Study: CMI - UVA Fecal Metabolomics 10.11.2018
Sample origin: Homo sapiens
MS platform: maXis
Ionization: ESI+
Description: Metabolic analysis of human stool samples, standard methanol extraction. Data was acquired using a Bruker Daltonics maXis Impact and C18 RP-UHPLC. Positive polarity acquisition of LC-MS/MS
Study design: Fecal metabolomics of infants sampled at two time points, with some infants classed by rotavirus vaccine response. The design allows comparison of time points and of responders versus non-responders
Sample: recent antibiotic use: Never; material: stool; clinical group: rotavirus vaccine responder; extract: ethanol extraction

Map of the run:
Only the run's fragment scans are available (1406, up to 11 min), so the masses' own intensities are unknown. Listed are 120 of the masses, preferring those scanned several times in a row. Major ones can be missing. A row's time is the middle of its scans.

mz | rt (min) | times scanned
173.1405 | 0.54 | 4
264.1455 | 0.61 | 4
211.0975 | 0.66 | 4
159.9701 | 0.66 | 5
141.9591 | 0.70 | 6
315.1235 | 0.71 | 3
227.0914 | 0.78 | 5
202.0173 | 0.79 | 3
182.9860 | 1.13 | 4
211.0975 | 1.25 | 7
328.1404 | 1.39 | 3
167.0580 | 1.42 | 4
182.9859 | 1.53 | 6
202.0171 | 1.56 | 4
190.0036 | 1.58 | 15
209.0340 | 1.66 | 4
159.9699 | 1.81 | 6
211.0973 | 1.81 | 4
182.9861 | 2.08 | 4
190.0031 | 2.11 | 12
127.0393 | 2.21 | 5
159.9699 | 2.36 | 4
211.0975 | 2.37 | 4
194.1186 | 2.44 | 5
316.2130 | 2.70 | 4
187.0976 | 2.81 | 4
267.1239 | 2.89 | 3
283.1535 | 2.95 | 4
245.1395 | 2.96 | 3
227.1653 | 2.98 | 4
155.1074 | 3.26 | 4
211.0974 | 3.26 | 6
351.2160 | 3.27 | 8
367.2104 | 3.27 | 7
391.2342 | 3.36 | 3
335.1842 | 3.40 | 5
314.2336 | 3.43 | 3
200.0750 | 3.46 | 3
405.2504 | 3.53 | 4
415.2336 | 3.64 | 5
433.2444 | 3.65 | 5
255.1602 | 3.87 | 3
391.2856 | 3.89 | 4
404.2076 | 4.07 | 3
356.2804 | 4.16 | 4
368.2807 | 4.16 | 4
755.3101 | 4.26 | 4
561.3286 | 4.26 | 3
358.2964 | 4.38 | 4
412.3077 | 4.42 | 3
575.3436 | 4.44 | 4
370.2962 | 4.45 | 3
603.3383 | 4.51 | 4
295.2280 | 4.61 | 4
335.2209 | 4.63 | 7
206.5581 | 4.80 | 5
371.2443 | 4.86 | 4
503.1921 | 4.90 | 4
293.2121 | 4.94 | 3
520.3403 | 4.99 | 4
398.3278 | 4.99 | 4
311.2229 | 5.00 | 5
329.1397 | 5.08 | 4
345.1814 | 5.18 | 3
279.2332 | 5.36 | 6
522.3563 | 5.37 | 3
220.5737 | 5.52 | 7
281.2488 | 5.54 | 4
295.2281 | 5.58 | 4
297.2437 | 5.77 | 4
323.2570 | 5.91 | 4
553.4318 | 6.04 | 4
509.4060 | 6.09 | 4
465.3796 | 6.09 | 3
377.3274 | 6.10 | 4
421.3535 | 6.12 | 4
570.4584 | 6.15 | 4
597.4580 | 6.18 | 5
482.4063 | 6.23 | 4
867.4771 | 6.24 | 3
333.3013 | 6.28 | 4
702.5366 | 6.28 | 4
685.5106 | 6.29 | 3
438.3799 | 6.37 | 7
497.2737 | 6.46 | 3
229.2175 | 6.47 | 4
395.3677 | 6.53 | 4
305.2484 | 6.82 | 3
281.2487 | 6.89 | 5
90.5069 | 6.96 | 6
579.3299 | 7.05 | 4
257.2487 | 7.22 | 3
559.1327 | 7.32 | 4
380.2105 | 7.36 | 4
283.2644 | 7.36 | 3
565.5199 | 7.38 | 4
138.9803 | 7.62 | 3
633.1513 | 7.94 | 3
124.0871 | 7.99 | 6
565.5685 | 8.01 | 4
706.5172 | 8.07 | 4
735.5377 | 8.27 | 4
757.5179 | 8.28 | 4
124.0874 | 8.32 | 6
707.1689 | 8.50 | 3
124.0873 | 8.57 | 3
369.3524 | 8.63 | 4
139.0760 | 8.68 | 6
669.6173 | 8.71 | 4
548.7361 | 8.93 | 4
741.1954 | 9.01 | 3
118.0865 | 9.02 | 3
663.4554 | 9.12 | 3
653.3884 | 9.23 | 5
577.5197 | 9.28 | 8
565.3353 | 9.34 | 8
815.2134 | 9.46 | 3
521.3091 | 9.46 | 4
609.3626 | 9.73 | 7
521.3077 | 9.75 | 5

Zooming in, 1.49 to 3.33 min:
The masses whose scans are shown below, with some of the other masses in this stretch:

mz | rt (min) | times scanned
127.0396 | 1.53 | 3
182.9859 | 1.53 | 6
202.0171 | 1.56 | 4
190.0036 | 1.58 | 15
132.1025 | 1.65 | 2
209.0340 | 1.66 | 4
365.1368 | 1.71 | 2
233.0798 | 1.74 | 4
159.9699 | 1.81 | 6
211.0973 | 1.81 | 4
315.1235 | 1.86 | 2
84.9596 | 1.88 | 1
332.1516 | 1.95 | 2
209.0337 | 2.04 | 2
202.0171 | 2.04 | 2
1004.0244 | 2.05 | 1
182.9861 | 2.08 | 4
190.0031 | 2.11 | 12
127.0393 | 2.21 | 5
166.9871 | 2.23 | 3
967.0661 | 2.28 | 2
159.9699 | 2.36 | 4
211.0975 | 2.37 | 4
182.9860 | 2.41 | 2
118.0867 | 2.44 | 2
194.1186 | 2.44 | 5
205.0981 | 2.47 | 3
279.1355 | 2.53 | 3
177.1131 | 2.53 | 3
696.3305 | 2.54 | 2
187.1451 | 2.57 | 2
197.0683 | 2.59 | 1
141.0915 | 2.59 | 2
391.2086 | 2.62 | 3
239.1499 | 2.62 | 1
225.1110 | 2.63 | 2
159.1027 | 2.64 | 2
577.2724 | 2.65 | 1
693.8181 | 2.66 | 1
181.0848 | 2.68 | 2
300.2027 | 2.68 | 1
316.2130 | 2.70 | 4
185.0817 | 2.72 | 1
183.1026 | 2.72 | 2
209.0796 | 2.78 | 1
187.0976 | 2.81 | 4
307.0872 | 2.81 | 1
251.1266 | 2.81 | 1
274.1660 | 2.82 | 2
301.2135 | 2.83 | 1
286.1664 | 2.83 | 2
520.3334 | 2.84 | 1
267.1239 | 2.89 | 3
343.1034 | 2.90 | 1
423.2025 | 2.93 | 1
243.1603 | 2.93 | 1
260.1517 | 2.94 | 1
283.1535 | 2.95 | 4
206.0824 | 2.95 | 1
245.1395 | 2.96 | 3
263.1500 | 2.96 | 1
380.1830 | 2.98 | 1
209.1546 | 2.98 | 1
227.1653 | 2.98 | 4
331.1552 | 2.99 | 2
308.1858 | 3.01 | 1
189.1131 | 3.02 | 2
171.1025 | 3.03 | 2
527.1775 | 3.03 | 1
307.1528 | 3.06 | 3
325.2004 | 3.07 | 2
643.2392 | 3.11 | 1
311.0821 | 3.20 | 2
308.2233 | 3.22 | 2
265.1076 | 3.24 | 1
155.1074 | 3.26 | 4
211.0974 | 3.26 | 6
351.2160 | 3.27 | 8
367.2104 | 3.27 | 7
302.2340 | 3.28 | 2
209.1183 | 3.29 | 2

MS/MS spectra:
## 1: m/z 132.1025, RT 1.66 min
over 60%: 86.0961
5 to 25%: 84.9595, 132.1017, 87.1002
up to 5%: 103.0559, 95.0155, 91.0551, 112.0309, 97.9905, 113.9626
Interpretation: Tentatively Leucine, CC(C)CC(N)C(=O)O or a related isomer (C6H13NO2, [M+H]+). Confidence 0.60.
Annotated peaks: 86.0961: C5H12N+ (CH2O2 lost) | 132.1017: C6H14NO2+ precursor

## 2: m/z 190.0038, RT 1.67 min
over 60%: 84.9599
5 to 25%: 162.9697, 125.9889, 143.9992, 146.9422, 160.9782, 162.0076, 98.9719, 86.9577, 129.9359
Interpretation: Reads as inorganic or metal-containing ion. A better scan would help confirm this. Confidence 0.78.

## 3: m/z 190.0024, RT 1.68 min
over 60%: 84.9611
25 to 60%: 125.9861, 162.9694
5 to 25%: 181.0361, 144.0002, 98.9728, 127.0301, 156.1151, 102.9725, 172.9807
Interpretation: Reads as inorganic or metal-containing ion. A better scan would help confirm this. Confidence 0.78.

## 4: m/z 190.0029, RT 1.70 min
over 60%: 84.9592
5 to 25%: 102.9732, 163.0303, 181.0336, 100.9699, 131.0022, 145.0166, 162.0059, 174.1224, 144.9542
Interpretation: Reads as inorganic or metal-containing ion. A better scan would help confirm this. Confidence 0.78.

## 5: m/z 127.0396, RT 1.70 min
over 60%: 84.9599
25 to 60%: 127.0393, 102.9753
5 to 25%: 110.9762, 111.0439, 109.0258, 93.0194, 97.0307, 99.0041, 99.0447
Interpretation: Ion formula probably C6H7O3+. Much of the strong signal is not assigned to this ion.

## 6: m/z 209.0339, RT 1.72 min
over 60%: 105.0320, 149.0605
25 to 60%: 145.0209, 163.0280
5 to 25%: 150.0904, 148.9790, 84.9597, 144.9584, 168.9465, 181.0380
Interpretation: Precursor loses CO to 181.0380, CH2O2 to 163.0280.

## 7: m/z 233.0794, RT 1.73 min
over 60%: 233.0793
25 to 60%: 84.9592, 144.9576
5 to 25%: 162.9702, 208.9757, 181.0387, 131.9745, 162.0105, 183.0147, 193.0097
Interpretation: Ion formula C11H14NaO4+; adduct and structure open. This ion alone may not settle the call. Much of the strong signal is not assigned to this ion.

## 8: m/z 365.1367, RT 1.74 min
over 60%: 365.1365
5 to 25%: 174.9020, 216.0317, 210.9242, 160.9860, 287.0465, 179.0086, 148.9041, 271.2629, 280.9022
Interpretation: Ion formula C20H22NaO5+; adduct and structure open. This ion alone may not settle the call.

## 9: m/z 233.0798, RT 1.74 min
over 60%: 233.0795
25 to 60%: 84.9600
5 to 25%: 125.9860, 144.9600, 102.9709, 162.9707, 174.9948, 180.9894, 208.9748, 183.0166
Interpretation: Ion formula probably C11H14NaO4+. This ion alone may not settle the call.

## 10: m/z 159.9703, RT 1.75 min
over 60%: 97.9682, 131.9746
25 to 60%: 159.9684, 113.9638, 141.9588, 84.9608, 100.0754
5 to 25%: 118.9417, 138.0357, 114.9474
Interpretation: Reads as inorganic or metal-containing ion. Confidence 0.80.

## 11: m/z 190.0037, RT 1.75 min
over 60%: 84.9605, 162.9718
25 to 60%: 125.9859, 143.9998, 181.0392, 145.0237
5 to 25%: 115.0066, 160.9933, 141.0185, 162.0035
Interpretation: Reads as inorganic or metal-containing ion. A better scan would help confirm this. Confidence 0.78.

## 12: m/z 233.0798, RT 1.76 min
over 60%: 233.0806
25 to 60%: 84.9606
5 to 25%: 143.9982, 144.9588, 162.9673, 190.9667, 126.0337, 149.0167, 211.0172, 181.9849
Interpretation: Ion formula probably C11H14NaO4+. This ion alone may not settle the call.

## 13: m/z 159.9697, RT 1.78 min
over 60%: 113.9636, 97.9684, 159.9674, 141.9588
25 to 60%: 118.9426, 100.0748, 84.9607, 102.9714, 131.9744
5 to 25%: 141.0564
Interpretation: Reads as inorganic or metal-containing ion. Confidence 0.65.

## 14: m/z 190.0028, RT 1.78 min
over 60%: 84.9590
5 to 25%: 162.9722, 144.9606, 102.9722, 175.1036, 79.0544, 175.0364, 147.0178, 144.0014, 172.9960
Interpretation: Reads as inorganic or metal-containing ion. A better scan would help confirm this. Confidence 0.78.

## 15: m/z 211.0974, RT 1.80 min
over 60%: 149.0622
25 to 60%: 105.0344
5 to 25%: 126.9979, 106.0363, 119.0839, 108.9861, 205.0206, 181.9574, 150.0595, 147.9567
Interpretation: Ion formula C11H15O4+; adduct and structure open. A better scan would help confirm this. Much of the strong signal is not assigned to this ion.

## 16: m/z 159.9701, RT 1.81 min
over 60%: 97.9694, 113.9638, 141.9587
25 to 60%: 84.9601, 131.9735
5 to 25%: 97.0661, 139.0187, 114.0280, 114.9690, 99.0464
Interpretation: Reads as inorganic or metal-containing ion. Confidence 0.80.

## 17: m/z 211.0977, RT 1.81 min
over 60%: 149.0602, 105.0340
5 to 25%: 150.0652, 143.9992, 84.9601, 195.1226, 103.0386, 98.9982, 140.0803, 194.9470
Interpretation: Likely formula C11H14O4 ([M+H]+, ion C11H15O4+). A better scan would help confirm this. Confidence 0.82.
Annotated peaks: 103.0386: C4H7O3+ | 105.0340: C7H5O+ | 149.0602: C9H9O2+ (C2H6O2 lost)
Structure candidates for C11H14O4 [M+H]+, most likely first: 0.33 2-(2-Hydroxyethoxy)ethyl benzoate, O=C(OCCOCCO)c1ccccc1 | 0.03 2-(methoxymethoxy)ethyl benzoate, COCOCCOC(=O)c1ccccc1 | 0.64 something else

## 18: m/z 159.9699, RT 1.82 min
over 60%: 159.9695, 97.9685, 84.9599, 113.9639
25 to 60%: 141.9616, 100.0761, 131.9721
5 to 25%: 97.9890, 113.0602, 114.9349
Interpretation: Reads as inorganic or metal-containing ion. Confidence 0.65.

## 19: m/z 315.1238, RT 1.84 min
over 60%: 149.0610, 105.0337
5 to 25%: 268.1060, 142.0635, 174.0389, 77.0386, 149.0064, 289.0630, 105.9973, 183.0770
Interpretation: [M+H]+ of C18H18O5; probably Diethylene glycol dibenzoate, O=C(OCCOCCOC(=O)c1ccccc1)c1ccccc1 or a near isomer. Confidence 0.75.
Annotated peaks: 77.0386: C6H5+ | 105.0337: C7H5O+ | 149.0610: C9H9O2+
Structure candidates for C18H18O5 [M+H]+, most likely first: 0.43 Diethylene glycol dibenzoate, O=C(OCCOCCOC(=O)c1ccccc1)c1ccccc1 | 0.04 2-[2-(2-benzoyloxyethoxy)ethyl]benzoic acid, O=C(OCCOCCc1ccccc1C(=O)O)c1ccccc1 | 0.53 something else

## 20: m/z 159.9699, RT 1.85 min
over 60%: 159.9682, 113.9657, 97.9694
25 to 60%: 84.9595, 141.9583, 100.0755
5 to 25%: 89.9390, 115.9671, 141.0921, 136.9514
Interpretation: Reads as inorganic or metal-containing ion. Confidence 0.65.

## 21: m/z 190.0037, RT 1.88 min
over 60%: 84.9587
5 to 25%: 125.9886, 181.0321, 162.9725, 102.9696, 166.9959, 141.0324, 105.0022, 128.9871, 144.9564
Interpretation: Reads as inorganic or metal-containing ion. A better scan would help confirm this. Confidence 0.78.

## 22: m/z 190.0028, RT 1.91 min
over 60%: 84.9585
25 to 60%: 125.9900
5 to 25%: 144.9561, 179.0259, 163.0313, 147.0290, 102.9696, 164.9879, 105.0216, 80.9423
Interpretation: Reads as inorganic or metal-containing ion. A better scan would help confirm this. Confidence 0.78.

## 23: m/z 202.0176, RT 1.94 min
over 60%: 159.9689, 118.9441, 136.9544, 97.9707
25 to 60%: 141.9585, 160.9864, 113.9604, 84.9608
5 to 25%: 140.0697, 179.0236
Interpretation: Reads as inorganic or metal-containing ion. Confidence 0.65.

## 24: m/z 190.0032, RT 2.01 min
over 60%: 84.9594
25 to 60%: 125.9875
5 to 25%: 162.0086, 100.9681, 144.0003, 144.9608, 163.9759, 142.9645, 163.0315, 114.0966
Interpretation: Reads as inorganic or metal-containing ion. A better scan would help confirm this. Confidence 0.78.

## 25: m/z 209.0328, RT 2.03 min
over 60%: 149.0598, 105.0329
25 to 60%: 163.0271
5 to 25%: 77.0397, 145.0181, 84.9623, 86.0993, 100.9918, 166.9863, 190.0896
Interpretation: Precursor loses C3H6 to 166.9863, CH2O2 to 163.0271. Small ions: 77.0397 C6H5+.

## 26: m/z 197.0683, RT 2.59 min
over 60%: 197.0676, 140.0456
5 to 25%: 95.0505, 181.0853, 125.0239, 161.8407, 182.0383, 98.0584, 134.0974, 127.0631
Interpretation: Small ions: 140.0456 C5H6N3O2+, 125.0239 C6H5O3+.

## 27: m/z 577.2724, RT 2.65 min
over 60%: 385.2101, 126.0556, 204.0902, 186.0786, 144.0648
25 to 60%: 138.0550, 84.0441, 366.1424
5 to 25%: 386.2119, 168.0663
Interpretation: Small ions: 126.0556 C6H8NO2+, 84.0441 C4H6NO+. Often a marker: 84.0441 (glutamate or glutamine fragment); isomers are possible.

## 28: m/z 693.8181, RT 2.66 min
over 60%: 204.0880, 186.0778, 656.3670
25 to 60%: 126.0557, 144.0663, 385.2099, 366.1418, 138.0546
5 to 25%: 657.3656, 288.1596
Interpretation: Small ions: 144.0663 C6H10NO3+, 126.0557 C6H8NO2+.

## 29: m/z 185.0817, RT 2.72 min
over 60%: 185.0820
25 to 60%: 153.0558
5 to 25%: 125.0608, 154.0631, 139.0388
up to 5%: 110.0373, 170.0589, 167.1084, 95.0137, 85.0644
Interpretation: Tentative: 3,4,5-Trimethoxyphenol (C9H12O4, [M+H]+), c1(O)cc(OC)c(OC)c(OC)c1, or a close isomer.
Annotated peaks: 125.0608: C7H9O2+ (C2H4O2 lost) | 139.0388: C7H7O3+ (C2H6O lost) | 153.0558: C8H9O3+ (CH4O lost) | 154.0631: C8H10O3+• | 185.0820: C9H13O4+ precursor

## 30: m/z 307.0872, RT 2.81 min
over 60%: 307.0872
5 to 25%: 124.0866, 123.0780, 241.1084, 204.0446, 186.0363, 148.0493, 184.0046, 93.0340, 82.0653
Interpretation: Likely formula C13H14N4O3S ([M+H]+, ion C13H15N4O3S+). Confidence 0.97.
Annotated peaks: 82.0653: C5H8N+ | 93.0340: C6H5O+ | 124.0866: C6H10N3+ | 186.0363: C8H10O3S+• | 204.0446: C6H10N3O3S+ | 241.1084: C13H13N4O+ (H2O2S lost) | 307.0872: C13H15N4O3S+ precursor
Structure candidates for C13H14N4O3S [M+H]+, most likely first: 0.15 Cc1cc(C)nc(NS(=O)(=O)c2ccc(NC=O)cc2)n1 | 0.12 formylsulfamethin, Cc1cc(NS(=O)(=O)c2ccc(NC=O)cc2)nc(C)n1 | 0.05 C=Nc1ccc(S(=O)(=O)Nc2nc(C)cc(C)n2)cc1O (in silico) | 0.03 4-[(4,6-dimethylpyrimidin-2-yl)sulfamoyl]benzamide, Cc1cc(C)nc(NS(=O)(=O)c2ccc(C(N)=O)cc2)n1 | 0.65 something else

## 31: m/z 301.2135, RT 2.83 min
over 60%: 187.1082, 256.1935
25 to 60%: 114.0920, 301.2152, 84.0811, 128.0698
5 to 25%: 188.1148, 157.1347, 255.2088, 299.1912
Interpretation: Ion formula C15H29N2O4+; adduct and structure open. Confidence 0.98. Likely class: Carboxylic acids and derivatives.
Annotated peaks: 84.0811: C5H10N+ | 114.0920: C6H12NO+ | 157.1347: C8H17N2O+ | 187.1082: C8H15N2O3+ | 255.2088: C14H27N2O2+ (CH2O2 lost) | 301.2152: C15H29N2O4+ precursor

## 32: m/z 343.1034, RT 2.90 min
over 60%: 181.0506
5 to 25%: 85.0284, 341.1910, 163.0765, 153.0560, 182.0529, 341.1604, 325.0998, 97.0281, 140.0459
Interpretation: Ion formula C15H19O9+; adduct and structure open. Confidence 0.92.
Annotated peaks: 85.0284: C4H5O2+ | 97.0281: C5H5O2+ | 153.0560: C8H9O3+ | 163.0765: C10H11O2+ | 181.0506: C9H9O4+

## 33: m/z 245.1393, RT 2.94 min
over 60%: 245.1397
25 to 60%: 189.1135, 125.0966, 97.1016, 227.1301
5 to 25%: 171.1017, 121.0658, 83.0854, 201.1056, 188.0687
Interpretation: Ion formula C12H21O5+; adduct and structure open. Confidence 0.99.
Annotated peaks: 83.0854: C6H11+ | 97.1016: C7H13+ | 121.0658: C8H9O+ | 125.0966: C8H13O+ | 171.1017: C9H15O3+ (C3H6O2 lost) | 189.1135: C9H17O4+ (C3H4O lost) | 245.1397: C12H21O5+ precursor

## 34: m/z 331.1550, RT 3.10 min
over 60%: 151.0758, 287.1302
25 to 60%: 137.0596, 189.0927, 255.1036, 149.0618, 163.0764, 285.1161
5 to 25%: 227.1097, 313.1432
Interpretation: Ion formula C19H23O5+; adduct and structure open. Confidence 1.00.
Annotated peaks: 137.0596: C8H9O2+ | 151.0758: C9H11O2+ | 163.0764: C10H11O2+ | 189.0927: C12H13O2+ | 255.1036: C16H15O3+ (C3H8O2 lost) | 287.1302: C17H19O4+ (C2H4O lost) | 313.1432: C19H21O4+ (H2O lost)

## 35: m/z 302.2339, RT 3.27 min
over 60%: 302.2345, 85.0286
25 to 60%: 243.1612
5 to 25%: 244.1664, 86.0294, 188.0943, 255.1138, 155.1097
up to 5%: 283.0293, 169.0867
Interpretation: Ion formula C16H32NO4+; adduct and structure open. Confidence 0.96.
Annotated peaks: 85.0286: C4H5O2+ | 243.1612: C13H23O4+ (C3H9N lost) | 302.2345: C16H32NO4+ precursor

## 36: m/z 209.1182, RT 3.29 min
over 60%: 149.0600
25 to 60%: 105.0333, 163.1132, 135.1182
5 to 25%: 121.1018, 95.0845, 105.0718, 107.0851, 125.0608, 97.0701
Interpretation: Ion formula C12H17O3+; adduct and structure open. Possibly formed in the source. Confidence 1.00.
Annotated peaks: 105.0333: C7H5O+ | 107.0851: C8H11+ | 121.1018: C9H13+ (C3H4O3 lost) | 125.0608: C7H9O2+ (C5H8O lost) | 135.1182: C10H15+ (C2H2O3 lost) | 149.0600: C9H9O2+ (C3H8O lost) | 163.1132: C11H15O+ (CH2O2 lost)

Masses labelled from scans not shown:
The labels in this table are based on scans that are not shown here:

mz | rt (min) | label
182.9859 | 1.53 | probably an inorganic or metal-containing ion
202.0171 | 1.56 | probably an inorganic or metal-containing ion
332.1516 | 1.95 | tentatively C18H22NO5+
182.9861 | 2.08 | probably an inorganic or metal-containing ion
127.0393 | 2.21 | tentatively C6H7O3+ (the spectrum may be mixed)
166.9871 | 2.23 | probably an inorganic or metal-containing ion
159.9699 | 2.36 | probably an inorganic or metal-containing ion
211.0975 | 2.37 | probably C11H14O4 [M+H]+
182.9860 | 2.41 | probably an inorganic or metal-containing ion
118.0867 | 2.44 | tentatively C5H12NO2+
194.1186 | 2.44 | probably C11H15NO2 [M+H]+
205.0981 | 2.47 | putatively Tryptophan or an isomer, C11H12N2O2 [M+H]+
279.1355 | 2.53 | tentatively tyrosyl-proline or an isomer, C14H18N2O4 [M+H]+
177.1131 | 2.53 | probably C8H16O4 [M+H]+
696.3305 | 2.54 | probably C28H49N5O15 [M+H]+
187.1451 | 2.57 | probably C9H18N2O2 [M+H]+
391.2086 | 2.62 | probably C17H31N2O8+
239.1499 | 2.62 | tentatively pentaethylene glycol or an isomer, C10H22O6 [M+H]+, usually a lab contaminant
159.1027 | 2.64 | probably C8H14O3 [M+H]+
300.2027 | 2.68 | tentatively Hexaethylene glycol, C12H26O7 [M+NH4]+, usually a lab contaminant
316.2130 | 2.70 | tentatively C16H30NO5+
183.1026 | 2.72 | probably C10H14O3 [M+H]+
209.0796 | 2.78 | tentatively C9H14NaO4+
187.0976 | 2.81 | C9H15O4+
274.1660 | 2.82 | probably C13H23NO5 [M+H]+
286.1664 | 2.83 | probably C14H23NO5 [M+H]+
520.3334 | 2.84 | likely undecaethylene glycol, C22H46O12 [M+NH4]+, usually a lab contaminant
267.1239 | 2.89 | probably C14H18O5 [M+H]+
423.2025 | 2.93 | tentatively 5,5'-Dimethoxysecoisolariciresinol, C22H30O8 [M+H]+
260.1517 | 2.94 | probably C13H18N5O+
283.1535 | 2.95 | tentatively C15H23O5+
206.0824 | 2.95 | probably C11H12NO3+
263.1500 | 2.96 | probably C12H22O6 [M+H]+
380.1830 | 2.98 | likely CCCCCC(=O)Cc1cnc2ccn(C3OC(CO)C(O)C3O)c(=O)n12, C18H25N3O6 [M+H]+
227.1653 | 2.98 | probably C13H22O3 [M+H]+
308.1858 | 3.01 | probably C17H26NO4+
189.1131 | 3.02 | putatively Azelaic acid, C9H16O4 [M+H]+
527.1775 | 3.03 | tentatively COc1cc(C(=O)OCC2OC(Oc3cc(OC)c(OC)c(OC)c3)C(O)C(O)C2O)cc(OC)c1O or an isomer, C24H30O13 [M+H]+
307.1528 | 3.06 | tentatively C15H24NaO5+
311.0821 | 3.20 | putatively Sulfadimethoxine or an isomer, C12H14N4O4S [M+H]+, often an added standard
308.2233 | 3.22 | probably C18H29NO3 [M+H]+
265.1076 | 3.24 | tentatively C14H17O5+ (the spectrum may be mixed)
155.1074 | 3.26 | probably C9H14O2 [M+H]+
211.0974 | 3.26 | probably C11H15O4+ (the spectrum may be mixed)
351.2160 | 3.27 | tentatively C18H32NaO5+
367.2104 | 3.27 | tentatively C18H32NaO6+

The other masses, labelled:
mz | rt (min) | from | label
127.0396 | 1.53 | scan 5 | tentatively C6H7O3+ (the spectrum may be mixed)
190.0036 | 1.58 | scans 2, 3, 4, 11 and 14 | probably an inorganic or metal-containing ion
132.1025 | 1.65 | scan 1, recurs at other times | tentatively Leucine or an isomer, C6H13NO2 [M+H]+ (perhaps background, or a peak's tail)
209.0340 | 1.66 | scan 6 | unknown
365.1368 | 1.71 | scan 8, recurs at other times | probably C20H22NaO5+ (perhaps background, or a peak's tail)
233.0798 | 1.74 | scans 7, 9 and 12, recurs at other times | probably C11H14NaO4+ (the spectrum may be mixed) (perhaps background, or a peak's tail)
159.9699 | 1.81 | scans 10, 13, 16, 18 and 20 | probably an inorganic or metal-containing ion
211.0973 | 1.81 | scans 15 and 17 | probably C11H14O4 [M+H]+
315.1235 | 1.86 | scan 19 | likely Diethylene glycol dibenzoate or an isomer, C18H18O5 [M+H]+, usually a lab contaminant
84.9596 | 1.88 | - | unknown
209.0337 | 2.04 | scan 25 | unknown
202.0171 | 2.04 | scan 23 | probably an inorganic or metal-containing ion
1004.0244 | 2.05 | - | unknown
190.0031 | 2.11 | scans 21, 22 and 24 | probably an inorganic or metal-containing ion
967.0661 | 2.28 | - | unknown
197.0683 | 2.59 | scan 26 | unknown
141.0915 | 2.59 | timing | probably [M+H-H2O]+ of the molecule that gives 159.1027 (C8H14O3)
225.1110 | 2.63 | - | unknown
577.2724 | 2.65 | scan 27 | unknown
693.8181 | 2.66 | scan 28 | unknown
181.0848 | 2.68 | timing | probably [M+Na]+ of the molecule that gives 159.1027 (C8H14O3)
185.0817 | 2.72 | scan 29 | tentatively 3,4,5-Trimethoxyphenol or an isomer, C9H12O4 [M+H]+
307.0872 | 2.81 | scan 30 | probably C13H14N4O3S [M+H]+
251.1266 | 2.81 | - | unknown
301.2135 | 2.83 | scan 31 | C15H29N2O4+
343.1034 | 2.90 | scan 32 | C15H19O9+
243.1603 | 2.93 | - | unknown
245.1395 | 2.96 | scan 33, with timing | probably [M+H-H2O]+ of the molecule that gives 263.1500 (C12H22O6)
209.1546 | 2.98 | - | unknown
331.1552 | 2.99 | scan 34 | C19H23O5+
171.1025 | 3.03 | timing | probably [M+H-H2O]+ of the molecule that gives 189.1131 (putatively Azelaic acid)
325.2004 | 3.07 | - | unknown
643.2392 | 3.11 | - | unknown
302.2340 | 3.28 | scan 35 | C16H32NO4+
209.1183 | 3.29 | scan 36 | C12H17O3+

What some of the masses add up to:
- At 2.64 min, 3 masses probably come from one molecule, C8H14O3: 159.1027 [M+H]+, 181.0848 [M+Na]+ and 141.0915 [M+H-H2O]+.
- At 2.96 min, 2 masses probably come from one molecule, C12H22O6: 263.1500 [M+H]+ and 245.1395 [M+H-H2O]+.
- At 3.02 min, 2 masses probably come from one molecule, putatively Azelaic acid (C9H16O4): 189.1131 [M+H]+ and 171.1025 [M+H-H2O]+.